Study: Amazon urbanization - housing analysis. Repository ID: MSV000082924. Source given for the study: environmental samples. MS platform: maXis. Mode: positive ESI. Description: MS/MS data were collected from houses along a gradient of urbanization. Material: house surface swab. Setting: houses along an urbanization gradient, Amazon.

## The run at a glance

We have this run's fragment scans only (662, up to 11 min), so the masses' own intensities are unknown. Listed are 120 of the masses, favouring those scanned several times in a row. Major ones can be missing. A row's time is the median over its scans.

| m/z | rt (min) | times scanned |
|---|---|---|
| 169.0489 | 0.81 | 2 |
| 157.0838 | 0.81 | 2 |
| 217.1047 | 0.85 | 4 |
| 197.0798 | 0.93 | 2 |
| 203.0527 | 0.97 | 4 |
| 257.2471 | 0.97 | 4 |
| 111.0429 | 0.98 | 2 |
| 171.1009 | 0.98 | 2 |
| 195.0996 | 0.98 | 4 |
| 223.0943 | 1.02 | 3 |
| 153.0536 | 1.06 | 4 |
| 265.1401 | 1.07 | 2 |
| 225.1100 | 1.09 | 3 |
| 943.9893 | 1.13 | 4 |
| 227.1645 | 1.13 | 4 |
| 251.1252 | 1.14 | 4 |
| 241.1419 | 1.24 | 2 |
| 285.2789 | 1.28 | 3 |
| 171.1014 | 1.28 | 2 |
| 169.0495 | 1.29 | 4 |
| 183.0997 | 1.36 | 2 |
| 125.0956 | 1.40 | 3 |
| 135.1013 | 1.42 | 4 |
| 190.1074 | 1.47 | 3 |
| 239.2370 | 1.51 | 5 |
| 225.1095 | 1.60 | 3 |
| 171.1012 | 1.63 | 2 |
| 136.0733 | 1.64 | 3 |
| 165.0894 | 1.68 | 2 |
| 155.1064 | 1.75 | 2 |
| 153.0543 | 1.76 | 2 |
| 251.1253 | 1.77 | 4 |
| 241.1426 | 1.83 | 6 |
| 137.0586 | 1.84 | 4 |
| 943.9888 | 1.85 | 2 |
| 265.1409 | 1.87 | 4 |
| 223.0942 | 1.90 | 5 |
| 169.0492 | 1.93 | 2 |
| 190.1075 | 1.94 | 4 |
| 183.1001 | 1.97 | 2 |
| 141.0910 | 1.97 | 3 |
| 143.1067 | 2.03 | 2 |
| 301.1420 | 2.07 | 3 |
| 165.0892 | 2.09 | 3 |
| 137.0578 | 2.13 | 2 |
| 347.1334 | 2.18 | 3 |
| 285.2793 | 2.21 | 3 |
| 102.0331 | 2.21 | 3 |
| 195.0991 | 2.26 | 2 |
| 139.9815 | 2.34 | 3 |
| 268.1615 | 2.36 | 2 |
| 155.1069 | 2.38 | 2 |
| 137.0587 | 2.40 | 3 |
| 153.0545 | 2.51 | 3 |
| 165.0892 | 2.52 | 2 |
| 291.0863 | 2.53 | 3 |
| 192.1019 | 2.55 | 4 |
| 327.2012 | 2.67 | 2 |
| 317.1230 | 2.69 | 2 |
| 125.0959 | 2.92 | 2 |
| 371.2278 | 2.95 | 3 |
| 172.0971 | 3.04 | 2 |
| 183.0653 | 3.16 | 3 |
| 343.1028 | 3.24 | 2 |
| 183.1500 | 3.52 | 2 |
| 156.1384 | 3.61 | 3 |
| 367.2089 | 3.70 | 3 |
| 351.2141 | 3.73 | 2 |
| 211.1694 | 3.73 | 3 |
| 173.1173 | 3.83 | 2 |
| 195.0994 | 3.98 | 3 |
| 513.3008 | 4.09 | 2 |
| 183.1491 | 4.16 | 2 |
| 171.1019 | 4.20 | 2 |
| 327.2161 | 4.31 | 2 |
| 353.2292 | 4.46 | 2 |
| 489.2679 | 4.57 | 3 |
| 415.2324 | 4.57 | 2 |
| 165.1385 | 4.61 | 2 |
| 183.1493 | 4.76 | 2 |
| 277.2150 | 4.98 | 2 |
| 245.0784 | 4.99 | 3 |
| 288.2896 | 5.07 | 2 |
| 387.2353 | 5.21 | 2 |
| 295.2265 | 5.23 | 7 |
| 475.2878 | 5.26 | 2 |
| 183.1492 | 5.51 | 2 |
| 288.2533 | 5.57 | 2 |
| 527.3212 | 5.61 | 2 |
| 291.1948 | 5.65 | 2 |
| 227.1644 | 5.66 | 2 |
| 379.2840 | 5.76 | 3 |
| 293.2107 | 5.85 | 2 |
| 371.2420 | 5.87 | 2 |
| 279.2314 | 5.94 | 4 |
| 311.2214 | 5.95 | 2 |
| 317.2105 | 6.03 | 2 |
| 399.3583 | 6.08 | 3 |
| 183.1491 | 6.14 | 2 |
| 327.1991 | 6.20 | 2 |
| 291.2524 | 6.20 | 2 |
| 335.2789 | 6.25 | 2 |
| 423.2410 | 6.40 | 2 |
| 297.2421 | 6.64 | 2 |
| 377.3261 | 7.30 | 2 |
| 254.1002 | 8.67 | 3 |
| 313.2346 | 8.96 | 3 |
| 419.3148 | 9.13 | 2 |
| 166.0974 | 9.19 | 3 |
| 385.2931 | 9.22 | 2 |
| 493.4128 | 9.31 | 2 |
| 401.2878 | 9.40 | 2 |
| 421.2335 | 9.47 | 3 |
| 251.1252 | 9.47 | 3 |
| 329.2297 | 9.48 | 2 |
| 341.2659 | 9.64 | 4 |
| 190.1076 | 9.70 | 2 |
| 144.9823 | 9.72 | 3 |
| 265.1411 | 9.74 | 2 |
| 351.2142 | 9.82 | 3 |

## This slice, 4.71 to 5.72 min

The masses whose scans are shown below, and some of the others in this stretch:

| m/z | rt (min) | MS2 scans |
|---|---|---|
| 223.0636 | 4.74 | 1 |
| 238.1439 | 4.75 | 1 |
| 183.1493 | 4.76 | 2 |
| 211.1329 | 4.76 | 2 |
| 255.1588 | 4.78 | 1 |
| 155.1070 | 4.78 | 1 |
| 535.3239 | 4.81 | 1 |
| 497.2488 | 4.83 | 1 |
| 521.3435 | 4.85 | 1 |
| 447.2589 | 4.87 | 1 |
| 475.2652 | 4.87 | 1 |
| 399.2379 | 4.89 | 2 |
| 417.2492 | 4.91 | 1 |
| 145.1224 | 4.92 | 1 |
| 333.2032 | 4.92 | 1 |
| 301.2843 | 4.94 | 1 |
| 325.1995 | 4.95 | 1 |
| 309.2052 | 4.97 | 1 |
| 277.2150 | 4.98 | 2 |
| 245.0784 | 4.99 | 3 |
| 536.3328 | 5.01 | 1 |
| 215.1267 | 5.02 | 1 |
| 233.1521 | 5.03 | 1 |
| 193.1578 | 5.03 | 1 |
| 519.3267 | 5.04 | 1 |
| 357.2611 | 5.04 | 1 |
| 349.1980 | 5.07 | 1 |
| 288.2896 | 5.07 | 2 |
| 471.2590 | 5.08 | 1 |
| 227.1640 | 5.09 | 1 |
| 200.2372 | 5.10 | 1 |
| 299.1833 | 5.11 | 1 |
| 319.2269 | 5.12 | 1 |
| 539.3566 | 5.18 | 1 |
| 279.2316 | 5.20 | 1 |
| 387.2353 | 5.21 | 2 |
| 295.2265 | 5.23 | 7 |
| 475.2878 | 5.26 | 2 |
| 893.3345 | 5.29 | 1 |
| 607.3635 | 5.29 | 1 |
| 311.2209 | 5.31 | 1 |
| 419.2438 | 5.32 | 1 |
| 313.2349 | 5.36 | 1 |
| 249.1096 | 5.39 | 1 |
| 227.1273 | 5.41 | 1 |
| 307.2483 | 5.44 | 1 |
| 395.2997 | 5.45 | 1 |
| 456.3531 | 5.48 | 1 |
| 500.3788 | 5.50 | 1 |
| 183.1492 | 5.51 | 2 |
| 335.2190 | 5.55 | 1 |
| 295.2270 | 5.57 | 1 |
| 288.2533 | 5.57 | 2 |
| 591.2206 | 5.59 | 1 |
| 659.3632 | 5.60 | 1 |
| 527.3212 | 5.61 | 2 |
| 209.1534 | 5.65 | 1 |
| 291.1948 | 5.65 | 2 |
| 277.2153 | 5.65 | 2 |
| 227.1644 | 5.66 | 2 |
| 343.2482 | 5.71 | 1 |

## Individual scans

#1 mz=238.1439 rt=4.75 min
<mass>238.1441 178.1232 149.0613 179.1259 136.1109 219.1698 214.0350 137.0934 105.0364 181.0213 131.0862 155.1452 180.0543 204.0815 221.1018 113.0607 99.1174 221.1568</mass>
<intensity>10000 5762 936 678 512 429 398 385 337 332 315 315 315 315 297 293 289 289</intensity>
Best ion formula, uncertain: C13H20NO3+.
Annotated peaks:
- 238.1441 precursor
- 178.1232 C11H16NO+ loss of C2H4O2
- 136.1109 C9H14N+ loss of C4H6O3
- 131.0862 C10H11+ loss of C3H9NO3
- 113.0607 C6H9O2+ loss of C7H11NO
- 99.1174 C7H15+ loss of C6H5NO3

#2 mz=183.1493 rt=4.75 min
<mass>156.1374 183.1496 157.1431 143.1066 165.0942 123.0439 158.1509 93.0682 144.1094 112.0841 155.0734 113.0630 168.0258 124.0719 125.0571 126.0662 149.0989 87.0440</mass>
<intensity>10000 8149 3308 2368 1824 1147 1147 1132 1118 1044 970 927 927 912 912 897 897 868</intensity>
Best ion formula, uncertain: C10H19N2O+. This scan alone may not settle the call.

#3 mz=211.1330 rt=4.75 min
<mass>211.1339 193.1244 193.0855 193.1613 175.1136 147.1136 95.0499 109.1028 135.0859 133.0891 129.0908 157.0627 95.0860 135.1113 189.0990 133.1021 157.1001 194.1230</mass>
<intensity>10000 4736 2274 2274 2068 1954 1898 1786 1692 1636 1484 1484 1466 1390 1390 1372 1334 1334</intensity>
Best ion formula, uncertain: C12H19O3+.

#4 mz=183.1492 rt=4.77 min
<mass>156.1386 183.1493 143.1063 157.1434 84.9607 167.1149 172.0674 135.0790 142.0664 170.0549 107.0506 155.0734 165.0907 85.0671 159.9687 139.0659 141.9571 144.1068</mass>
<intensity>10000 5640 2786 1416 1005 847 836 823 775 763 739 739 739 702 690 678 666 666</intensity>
Best ion formula, uncertain: C10H19N2O+. This scan alone may not settle the call.
Annotated peaks:
- 183.1493 precursor
- 156.1386 C9H18NO+ loss of HCN

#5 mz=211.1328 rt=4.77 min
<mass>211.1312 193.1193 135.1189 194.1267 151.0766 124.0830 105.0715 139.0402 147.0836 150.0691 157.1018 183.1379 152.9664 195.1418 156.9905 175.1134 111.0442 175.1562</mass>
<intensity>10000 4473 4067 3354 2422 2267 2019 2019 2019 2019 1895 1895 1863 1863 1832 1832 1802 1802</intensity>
Best ion formula, uncertain: C12H19O3+.

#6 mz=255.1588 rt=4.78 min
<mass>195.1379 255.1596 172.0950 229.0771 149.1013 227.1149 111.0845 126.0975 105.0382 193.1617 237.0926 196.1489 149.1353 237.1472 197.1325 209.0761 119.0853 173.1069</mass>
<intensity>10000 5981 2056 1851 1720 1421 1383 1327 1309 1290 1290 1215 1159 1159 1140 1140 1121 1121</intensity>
Best ion formula, uncertain: C14H23O4+.

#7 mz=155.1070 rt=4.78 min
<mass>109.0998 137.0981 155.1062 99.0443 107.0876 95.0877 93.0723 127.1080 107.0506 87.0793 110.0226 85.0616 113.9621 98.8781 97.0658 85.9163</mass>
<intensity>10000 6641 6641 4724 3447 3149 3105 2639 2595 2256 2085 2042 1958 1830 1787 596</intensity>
Likely formula C9H14O2 ([M+H]+, ion C9H15O2+).

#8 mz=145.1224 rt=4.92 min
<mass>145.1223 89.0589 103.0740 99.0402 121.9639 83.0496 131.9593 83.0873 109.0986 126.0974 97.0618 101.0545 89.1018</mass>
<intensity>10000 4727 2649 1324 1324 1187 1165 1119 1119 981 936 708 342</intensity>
Likely formula C8H16O2 ([M+H]+, ion C8H17O2+).

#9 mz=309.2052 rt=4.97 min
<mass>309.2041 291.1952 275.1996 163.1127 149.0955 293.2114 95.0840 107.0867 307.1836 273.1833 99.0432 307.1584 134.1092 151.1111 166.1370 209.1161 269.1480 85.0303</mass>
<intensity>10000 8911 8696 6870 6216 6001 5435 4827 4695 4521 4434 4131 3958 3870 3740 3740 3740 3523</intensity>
The ion is C18H29O4+.

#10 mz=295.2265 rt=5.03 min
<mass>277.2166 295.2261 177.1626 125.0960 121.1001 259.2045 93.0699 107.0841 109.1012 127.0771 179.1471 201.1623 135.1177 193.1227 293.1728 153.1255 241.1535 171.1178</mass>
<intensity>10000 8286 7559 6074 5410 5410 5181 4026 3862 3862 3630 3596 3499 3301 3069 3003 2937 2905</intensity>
The ion is C18H31O3+.

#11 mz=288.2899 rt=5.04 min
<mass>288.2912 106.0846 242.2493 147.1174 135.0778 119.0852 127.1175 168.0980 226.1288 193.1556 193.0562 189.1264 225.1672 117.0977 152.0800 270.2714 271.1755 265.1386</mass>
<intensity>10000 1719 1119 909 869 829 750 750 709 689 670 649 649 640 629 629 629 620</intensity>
Best ion formula, uncertain: C17H38NO2+.

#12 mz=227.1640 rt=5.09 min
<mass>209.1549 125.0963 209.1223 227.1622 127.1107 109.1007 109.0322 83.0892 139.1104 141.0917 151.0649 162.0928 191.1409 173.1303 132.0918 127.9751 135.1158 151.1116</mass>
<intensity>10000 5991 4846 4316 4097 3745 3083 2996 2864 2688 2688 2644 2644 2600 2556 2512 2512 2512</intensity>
Best ion formula, uncertain: C13H23O3+.

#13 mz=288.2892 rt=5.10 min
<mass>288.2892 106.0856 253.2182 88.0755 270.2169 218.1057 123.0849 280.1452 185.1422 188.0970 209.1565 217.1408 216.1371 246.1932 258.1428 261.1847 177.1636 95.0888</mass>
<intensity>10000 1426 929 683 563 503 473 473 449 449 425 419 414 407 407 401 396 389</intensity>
Best ion formula, uncertain: C17H38NO2+.

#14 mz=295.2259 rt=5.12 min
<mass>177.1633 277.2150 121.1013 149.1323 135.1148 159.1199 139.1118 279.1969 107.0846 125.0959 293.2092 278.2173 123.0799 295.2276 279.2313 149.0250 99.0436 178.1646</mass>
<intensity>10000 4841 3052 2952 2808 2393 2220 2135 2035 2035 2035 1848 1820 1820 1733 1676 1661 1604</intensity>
Likely formula C18H30O3 ([M+H]+, ion C18H31O3+).
Annotated peaks:
- 295.2276 precursor
- 279.1969 C17H27O3+ loss of CH4
- 277.2150 C18H29O2+ loss of H2O
- 177.1633 C13H21+ loss of C5H10O3
- 149.1323 C11H17+ loss of C7H14O3
- 139.1118 C9H15O+ loss of C9H16O2
- 125.0959 C8H13O+ loss of C10H18O2
- 123.0799 C8H11O+ loss of C10H20O2
- 121.1013 C9H13+ loss of C9H18O3
- 107.0846 C8H11+ loss of C10H20O3
- 99.0436 C5H7O2+ loss of C13H24O

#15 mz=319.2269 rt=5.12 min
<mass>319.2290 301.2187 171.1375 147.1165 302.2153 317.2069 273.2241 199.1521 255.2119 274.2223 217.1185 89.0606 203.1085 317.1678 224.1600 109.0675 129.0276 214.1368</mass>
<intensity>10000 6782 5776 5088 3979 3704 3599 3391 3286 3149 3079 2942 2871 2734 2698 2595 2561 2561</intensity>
The ion is C20H31O3+.

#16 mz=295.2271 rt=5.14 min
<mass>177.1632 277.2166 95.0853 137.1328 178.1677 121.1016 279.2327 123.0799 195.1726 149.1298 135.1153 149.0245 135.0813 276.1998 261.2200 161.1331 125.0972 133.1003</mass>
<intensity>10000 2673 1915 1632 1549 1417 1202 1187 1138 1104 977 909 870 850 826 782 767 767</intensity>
Likely formula C18H30O3 ([M+H]+, ion C18H31O3+).
Annotated peaks:
- 277.2166 C18H29O2+ loss of H2O
- 177.1632 C13H21+ loss of C5H10O3
- 161.1331 C12H17+ loss of C6H14O3
- 137.1328 C10H17+ loss of C8H14O3
- 135.0813 C9H11O+ loss of C9H20O2
- 133.1003 C10H13+ loss of C8H18O3
- 125.0972 C8H13O+ loss of C10H18O2
- 123.0799 C8H11O+ loss of C10H20O2
- 121.1016 C9H13+ loss of C9H18O3
- 95.0853 C7H11+

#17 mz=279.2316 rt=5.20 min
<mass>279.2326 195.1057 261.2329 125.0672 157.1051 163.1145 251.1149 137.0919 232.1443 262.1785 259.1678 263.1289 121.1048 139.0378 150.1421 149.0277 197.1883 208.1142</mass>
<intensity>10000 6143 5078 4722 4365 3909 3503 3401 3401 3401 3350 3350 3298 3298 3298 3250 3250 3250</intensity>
Best ion formula, uncertain: C18H31O2+. Possibly formed in the source. Some main peaks are unassigned, so the spectrum may be mixed.

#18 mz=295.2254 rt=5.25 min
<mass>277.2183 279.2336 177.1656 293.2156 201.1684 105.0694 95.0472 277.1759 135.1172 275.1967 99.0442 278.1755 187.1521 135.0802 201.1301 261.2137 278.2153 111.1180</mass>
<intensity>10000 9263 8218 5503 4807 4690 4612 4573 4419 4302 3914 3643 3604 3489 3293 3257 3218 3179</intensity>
Best ion formula, uncertain: C18H31O3+. Some main peaks are unassigned, so the spectrum may be mixed.

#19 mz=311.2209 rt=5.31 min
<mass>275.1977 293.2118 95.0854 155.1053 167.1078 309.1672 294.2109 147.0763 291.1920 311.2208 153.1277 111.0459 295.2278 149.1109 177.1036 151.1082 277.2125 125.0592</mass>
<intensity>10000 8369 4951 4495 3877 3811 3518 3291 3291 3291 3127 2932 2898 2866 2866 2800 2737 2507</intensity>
Best ion formula, uncertain: C18H31O4+. Some main peaks are unassigned, so the spectrum may be mixed.

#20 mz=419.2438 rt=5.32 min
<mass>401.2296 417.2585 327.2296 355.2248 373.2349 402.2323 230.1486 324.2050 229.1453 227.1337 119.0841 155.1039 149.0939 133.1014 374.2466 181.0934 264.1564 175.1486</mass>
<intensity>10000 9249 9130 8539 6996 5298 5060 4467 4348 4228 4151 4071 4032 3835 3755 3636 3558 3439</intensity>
Best ion formula, uncertain: C24H35O6+.

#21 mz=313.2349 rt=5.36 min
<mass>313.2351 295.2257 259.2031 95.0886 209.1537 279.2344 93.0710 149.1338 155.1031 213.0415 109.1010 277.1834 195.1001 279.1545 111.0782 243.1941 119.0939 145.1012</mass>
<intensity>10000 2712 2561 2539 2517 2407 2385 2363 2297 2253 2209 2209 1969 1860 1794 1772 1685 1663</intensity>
Best ion formula, uncertain: C18H33O4+. This ion alone may not settle the call. Some main peaks are unassigned, so the spectrum may be mixed.

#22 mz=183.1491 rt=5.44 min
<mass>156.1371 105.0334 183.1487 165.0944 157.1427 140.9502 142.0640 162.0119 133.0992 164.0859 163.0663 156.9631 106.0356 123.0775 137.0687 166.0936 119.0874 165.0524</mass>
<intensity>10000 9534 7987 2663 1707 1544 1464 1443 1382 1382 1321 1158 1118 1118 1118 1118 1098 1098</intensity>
Best ion formula, uncertain: C10H19N2O+. This spectrum alone may not be enough to confirm it.

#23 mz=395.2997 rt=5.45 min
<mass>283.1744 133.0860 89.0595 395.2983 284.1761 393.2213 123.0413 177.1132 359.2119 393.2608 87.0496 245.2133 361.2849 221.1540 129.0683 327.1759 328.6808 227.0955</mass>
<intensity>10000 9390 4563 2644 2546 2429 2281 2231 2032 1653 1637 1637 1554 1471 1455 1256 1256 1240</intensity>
Best ion formula, uncertain: C20H43O7+. This scan alone may not settle the call. Some main peaks are unassigned, so the spectrum may be mixed.

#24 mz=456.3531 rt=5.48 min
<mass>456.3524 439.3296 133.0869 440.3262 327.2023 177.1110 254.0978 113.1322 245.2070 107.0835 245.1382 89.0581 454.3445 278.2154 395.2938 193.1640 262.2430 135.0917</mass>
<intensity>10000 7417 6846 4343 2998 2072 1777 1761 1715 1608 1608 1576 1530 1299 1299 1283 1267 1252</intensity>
Best ion formula, uncertain: C22H50NO8+. This ion alone may not settle the call.

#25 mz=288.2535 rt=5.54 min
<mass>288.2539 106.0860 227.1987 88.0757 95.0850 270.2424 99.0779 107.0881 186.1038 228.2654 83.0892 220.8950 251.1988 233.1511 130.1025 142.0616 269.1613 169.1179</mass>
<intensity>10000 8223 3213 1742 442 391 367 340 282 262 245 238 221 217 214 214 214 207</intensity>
[M+H]+ of C16H33NO3: Lauryl diethanolamide, CCCCCCCCCCCC(=O)N(CCO)CCO, or an isomer much like it. Class: Fatty Acyls.
Candidates for C16H33NO3 [M+H]+, with the chance of each:
- Lauryl diethanolamide, CCCCCCCCCCCC(=O)N(CCO)CCO: 15%
- something else: 85%
Annotated peaks:
- 288.2539 precursor
- 270.2424 C16H32NO2+ loss of H2O
- 227.1987 C14H27O2+ loss of C2H7NO
- 106.0860 C4H12NO2+ loss of C12H22O
- 95.0850 C7H11+
- 88.0757 C4H10NO+

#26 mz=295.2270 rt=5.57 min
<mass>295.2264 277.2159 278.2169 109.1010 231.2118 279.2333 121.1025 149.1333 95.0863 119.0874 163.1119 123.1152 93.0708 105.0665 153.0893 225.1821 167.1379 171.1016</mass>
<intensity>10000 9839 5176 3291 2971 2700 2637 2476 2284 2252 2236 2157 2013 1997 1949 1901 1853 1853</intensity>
The ion is C18H31O3+.
Annotated peaks:
- 295.2264 precursor
- 277.2159 C18H29O2+ loss of H2O
- 231.2118 C17H27+ loss of CH2O2 + H2O
- 171.1016 C9H15O3+ loss of C9H16
- 163.1119 C11H15O+ loss of C7H16O2
- 149.1333 C11H17+ loss of C7H14O3
- 109.1010 C8H13+ loss of C10H18O3
- 95.0863 C7H11+
- 93.0708 C7H9+

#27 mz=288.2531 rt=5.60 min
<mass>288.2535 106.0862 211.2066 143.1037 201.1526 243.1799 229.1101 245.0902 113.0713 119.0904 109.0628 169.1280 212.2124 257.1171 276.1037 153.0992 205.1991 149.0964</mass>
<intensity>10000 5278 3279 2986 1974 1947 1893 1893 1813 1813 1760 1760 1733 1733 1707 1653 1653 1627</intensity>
Best ion formula, uncertain: C16H34NO3+. Some main peaks are unassigned, so the spectrum may be mixed.

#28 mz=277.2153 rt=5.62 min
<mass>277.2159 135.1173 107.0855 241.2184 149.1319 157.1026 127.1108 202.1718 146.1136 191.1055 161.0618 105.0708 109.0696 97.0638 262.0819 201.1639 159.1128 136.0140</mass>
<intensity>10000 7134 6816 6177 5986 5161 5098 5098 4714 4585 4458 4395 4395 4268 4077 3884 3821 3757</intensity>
Best ion formula, uncertain: C18H29O2+. Some main peaks are unassigned, so the spectrum may be mixed.

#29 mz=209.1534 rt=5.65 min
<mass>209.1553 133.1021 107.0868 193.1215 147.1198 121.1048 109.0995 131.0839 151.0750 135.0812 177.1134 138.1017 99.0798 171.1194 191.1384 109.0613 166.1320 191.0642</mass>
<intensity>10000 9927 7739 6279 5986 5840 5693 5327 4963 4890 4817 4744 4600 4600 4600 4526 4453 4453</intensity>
The ion is C13H21O2+. Some main peaks are unassigned, so the spectrum may be mixed.

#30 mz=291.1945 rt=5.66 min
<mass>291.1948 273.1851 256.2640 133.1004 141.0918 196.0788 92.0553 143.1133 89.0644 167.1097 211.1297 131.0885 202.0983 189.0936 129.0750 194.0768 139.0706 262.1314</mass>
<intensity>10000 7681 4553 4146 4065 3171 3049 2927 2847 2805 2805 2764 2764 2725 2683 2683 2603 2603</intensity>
Best ion formula, uncertain: C18H27O3+. Some main peaks are unassigned, so the spectrum may be mixed.

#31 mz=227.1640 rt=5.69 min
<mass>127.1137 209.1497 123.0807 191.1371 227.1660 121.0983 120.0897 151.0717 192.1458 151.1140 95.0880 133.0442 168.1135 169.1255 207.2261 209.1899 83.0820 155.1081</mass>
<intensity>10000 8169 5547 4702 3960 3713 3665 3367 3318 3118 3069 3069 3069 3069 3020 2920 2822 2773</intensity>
Best ion formula, uncertain: C13H23O3+. Some main peaks are unassigned, so the spectrum may be mixed.

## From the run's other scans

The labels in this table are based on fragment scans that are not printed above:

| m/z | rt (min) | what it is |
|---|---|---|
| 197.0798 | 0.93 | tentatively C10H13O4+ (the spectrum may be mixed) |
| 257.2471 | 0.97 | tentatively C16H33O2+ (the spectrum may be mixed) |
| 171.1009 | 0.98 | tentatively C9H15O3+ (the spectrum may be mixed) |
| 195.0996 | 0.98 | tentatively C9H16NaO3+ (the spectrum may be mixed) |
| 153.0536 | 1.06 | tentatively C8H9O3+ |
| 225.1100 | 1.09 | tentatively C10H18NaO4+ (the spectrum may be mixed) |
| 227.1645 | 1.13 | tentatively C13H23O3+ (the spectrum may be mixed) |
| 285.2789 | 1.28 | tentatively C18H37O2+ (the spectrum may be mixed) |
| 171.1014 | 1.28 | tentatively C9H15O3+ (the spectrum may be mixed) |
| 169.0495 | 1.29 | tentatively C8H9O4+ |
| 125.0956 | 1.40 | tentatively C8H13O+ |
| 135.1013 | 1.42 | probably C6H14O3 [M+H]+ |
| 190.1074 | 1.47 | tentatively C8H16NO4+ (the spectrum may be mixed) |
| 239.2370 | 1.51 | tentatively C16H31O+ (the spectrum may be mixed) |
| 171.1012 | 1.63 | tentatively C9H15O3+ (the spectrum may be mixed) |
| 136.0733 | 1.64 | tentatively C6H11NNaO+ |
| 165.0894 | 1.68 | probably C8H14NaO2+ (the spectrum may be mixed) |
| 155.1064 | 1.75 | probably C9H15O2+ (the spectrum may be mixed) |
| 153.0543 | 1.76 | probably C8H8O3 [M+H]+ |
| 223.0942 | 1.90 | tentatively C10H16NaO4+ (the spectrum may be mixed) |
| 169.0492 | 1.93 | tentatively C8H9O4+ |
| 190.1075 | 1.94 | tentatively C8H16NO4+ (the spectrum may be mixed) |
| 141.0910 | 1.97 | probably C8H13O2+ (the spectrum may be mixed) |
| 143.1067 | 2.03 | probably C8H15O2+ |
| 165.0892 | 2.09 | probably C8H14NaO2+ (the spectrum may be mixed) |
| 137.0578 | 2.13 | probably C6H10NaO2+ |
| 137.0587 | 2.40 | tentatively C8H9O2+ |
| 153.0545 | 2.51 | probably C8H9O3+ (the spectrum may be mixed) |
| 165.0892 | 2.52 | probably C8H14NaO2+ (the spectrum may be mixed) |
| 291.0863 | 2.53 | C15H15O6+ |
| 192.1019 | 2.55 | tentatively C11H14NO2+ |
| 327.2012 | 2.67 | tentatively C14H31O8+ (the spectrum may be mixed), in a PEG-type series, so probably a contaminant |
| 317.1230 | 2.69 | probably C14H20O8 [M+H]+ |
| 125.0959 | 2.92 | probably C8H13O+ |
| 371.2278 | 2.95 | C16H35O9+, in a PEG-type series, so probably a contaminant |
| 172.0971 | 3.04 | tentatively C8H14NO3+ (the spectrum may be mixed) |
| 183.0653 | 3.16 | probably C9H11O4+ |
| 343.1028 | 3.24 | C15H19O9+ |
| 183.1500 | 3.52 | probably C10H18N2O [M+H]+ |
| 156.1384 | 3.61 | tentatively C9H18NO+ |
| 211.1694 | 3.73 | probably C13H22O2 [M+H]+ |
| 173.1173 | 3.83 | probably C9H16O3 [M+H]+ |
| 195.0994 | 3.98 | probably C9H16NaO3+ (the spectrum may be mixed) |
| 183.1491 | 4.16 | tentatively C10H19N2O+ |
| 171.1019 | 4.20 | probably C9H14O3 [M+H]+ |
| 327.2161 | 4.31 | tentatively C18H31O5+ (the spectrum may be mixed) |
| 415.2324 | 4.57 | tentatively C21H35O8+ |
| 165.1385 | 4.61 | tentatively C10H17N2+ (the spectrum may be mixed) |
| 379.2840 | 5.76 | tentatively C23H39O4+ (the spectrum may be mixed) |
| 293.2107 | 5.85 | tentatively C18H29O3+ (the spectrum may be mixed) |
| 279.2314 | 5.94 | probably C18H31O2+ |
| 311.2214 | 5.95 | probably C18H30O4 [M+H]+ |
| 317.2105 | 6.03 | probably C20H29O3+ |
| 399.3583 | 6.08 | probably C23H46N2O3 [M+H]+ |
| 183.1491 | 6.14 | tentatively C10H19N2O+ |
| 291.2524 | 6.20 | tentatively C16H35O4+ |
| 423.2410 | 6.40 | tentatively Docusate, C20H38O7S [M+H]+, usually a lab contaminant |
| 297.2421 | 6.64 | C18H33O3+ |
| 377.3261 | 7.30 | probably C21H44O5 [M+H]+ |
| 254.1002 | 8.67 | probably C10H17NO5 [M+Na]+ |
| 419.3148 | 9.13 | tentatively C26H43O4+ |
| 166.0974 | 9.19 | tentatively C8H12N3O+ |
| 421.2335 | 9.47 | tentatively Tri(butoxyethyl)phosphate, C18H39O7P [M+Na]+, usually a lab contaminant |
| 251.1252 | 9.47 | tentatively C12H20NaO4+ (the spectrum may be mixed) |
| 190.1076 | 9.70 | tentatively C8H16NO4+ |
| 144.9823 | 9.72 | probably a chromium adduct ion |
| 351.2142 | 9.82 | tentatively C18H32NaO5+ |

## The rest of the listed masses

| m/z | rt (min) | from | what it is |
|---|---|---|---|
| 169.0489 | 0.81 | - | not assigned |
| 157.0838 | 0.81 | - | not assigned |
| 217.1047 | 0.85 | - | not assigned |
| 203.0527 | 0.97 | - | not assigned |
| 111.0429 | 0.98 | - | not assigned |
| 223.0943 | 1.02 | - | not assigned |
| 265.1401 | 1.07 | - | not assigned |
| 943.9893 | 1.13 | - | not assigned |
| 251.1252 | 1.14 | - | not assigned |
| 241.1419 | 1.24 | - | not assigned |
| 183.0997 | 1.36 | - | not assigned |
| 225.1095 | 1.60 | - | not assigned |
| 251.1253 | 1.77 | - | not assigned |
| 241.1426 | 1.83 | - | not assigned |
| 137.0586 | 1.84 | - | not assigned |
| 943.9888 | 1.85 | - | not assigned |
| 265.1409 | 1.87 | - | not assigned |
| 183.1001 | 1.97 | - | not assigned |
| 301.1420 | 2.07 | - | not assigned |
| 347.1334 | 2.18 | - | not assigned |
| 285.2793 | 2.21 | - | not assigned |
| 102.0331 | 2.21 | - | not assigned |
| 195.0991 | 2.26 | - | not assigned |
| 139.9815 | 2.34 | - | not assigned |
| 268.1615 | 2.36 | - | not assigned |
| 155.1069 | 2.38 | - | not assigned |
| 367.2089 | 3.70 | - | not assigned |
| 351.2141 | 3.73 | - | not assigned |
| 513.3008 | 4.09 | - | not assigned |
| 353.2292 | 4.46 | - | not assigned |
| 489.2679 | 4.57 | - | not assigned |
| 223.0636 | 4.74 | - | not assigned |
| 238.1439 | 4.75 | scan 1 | tentatively C13H20NO3+ |
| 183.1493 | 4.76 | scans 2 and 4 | tentatively C10H19N2O+ |
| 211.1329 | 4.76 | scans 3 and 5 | tentatively C12H19O3+ |
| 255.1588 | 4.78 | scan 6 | tentatively C14H23O4+ |
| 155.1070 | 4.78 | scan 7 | probably C9H14O2 [M+H]+ |
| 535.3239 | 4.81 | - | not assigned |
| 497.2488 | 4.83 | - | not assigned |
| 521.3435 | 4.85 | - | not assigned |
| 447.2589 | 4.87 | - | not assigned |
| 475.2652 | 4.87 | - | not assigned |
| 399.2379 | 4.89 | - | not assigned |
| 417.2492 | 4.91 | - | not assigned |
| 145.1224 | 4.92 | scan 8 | probably C8H16O2 [M+H]+ |
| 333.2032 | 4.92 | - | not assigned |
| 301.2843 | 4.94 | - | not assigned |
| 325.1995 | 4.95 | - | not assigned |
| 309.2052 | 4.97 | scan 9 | probably C18H29O4+ |
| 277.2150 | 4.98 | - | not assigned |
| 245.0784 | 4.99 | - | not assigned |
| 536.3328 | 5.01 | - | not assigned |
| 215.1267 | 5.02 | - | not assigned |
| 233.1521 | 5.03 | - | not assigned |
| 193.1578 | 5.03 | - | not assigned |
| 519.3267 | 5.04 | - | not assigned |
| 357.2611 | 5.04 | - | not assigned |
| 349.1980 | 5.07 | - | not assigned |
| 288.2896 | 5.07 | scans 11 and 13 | tentatively C17H38NO2+ |
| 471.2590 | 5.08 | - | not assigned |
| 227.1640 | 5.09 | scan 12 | tentatively C13H23O3+ |
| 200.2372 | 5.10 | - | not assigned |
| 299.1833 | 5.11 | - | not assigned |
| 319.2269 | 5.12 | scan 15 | probably C20H31O3+ |
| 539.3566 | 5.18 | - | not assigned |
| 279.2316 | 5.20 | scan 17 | tentatively C18H31O2+ (the spectrum may be mixed) |
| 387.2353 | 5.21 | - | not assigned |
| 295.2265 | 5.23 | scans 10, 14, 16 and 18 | probably C18H30O3 [M+H]+ |
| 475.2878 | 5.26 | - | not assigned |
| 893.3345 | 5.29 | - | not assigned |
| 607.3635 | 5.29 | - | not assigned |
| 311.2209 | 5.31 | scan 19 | tentatively C18H31O4+ (the spectrum may be mixed) |
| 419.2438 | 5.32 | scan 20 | tentatively C24H35O6+ |
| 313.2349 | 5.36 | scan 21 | tentatively C18H33O4+ (the spectrum may be mixed) |
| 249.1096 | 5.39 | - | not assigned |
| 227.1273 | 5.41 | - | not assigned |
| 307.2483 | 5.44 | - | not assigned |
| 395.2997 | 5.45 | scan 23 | tentatively C20H43O7+ (the spectrum may be mixed) |
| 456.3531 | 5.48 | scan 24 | tentatively C22H50NO8+ |
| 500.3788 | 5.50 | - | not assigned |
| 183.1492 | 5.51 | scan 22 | tentatively C10H19N2O+ |
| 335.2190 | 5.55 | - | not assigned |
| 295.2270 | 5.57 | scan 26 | C18H31O3+ |
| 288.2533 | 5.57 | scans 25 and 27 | Lauryl diethanolamide or an isomer, C16H33NO3 [M+H]+, usually a lab contaminant |
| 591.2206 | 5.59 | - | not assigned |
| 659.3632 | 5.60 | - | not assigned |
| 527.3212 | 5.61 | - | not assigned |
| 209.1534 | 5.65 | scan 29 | probably C13H21O2+ (the spectrum may be mixed) |
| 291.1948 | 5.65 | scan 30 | tentatively C18H27O3+ (the spectrum may be mixed) |
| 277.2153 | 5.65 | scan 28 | tentatively C18H29O2+ (the spectrum may be mixed) |
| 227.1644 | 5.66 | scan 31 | tentatively C13H23O3+ (the spectrum may be mixed) |
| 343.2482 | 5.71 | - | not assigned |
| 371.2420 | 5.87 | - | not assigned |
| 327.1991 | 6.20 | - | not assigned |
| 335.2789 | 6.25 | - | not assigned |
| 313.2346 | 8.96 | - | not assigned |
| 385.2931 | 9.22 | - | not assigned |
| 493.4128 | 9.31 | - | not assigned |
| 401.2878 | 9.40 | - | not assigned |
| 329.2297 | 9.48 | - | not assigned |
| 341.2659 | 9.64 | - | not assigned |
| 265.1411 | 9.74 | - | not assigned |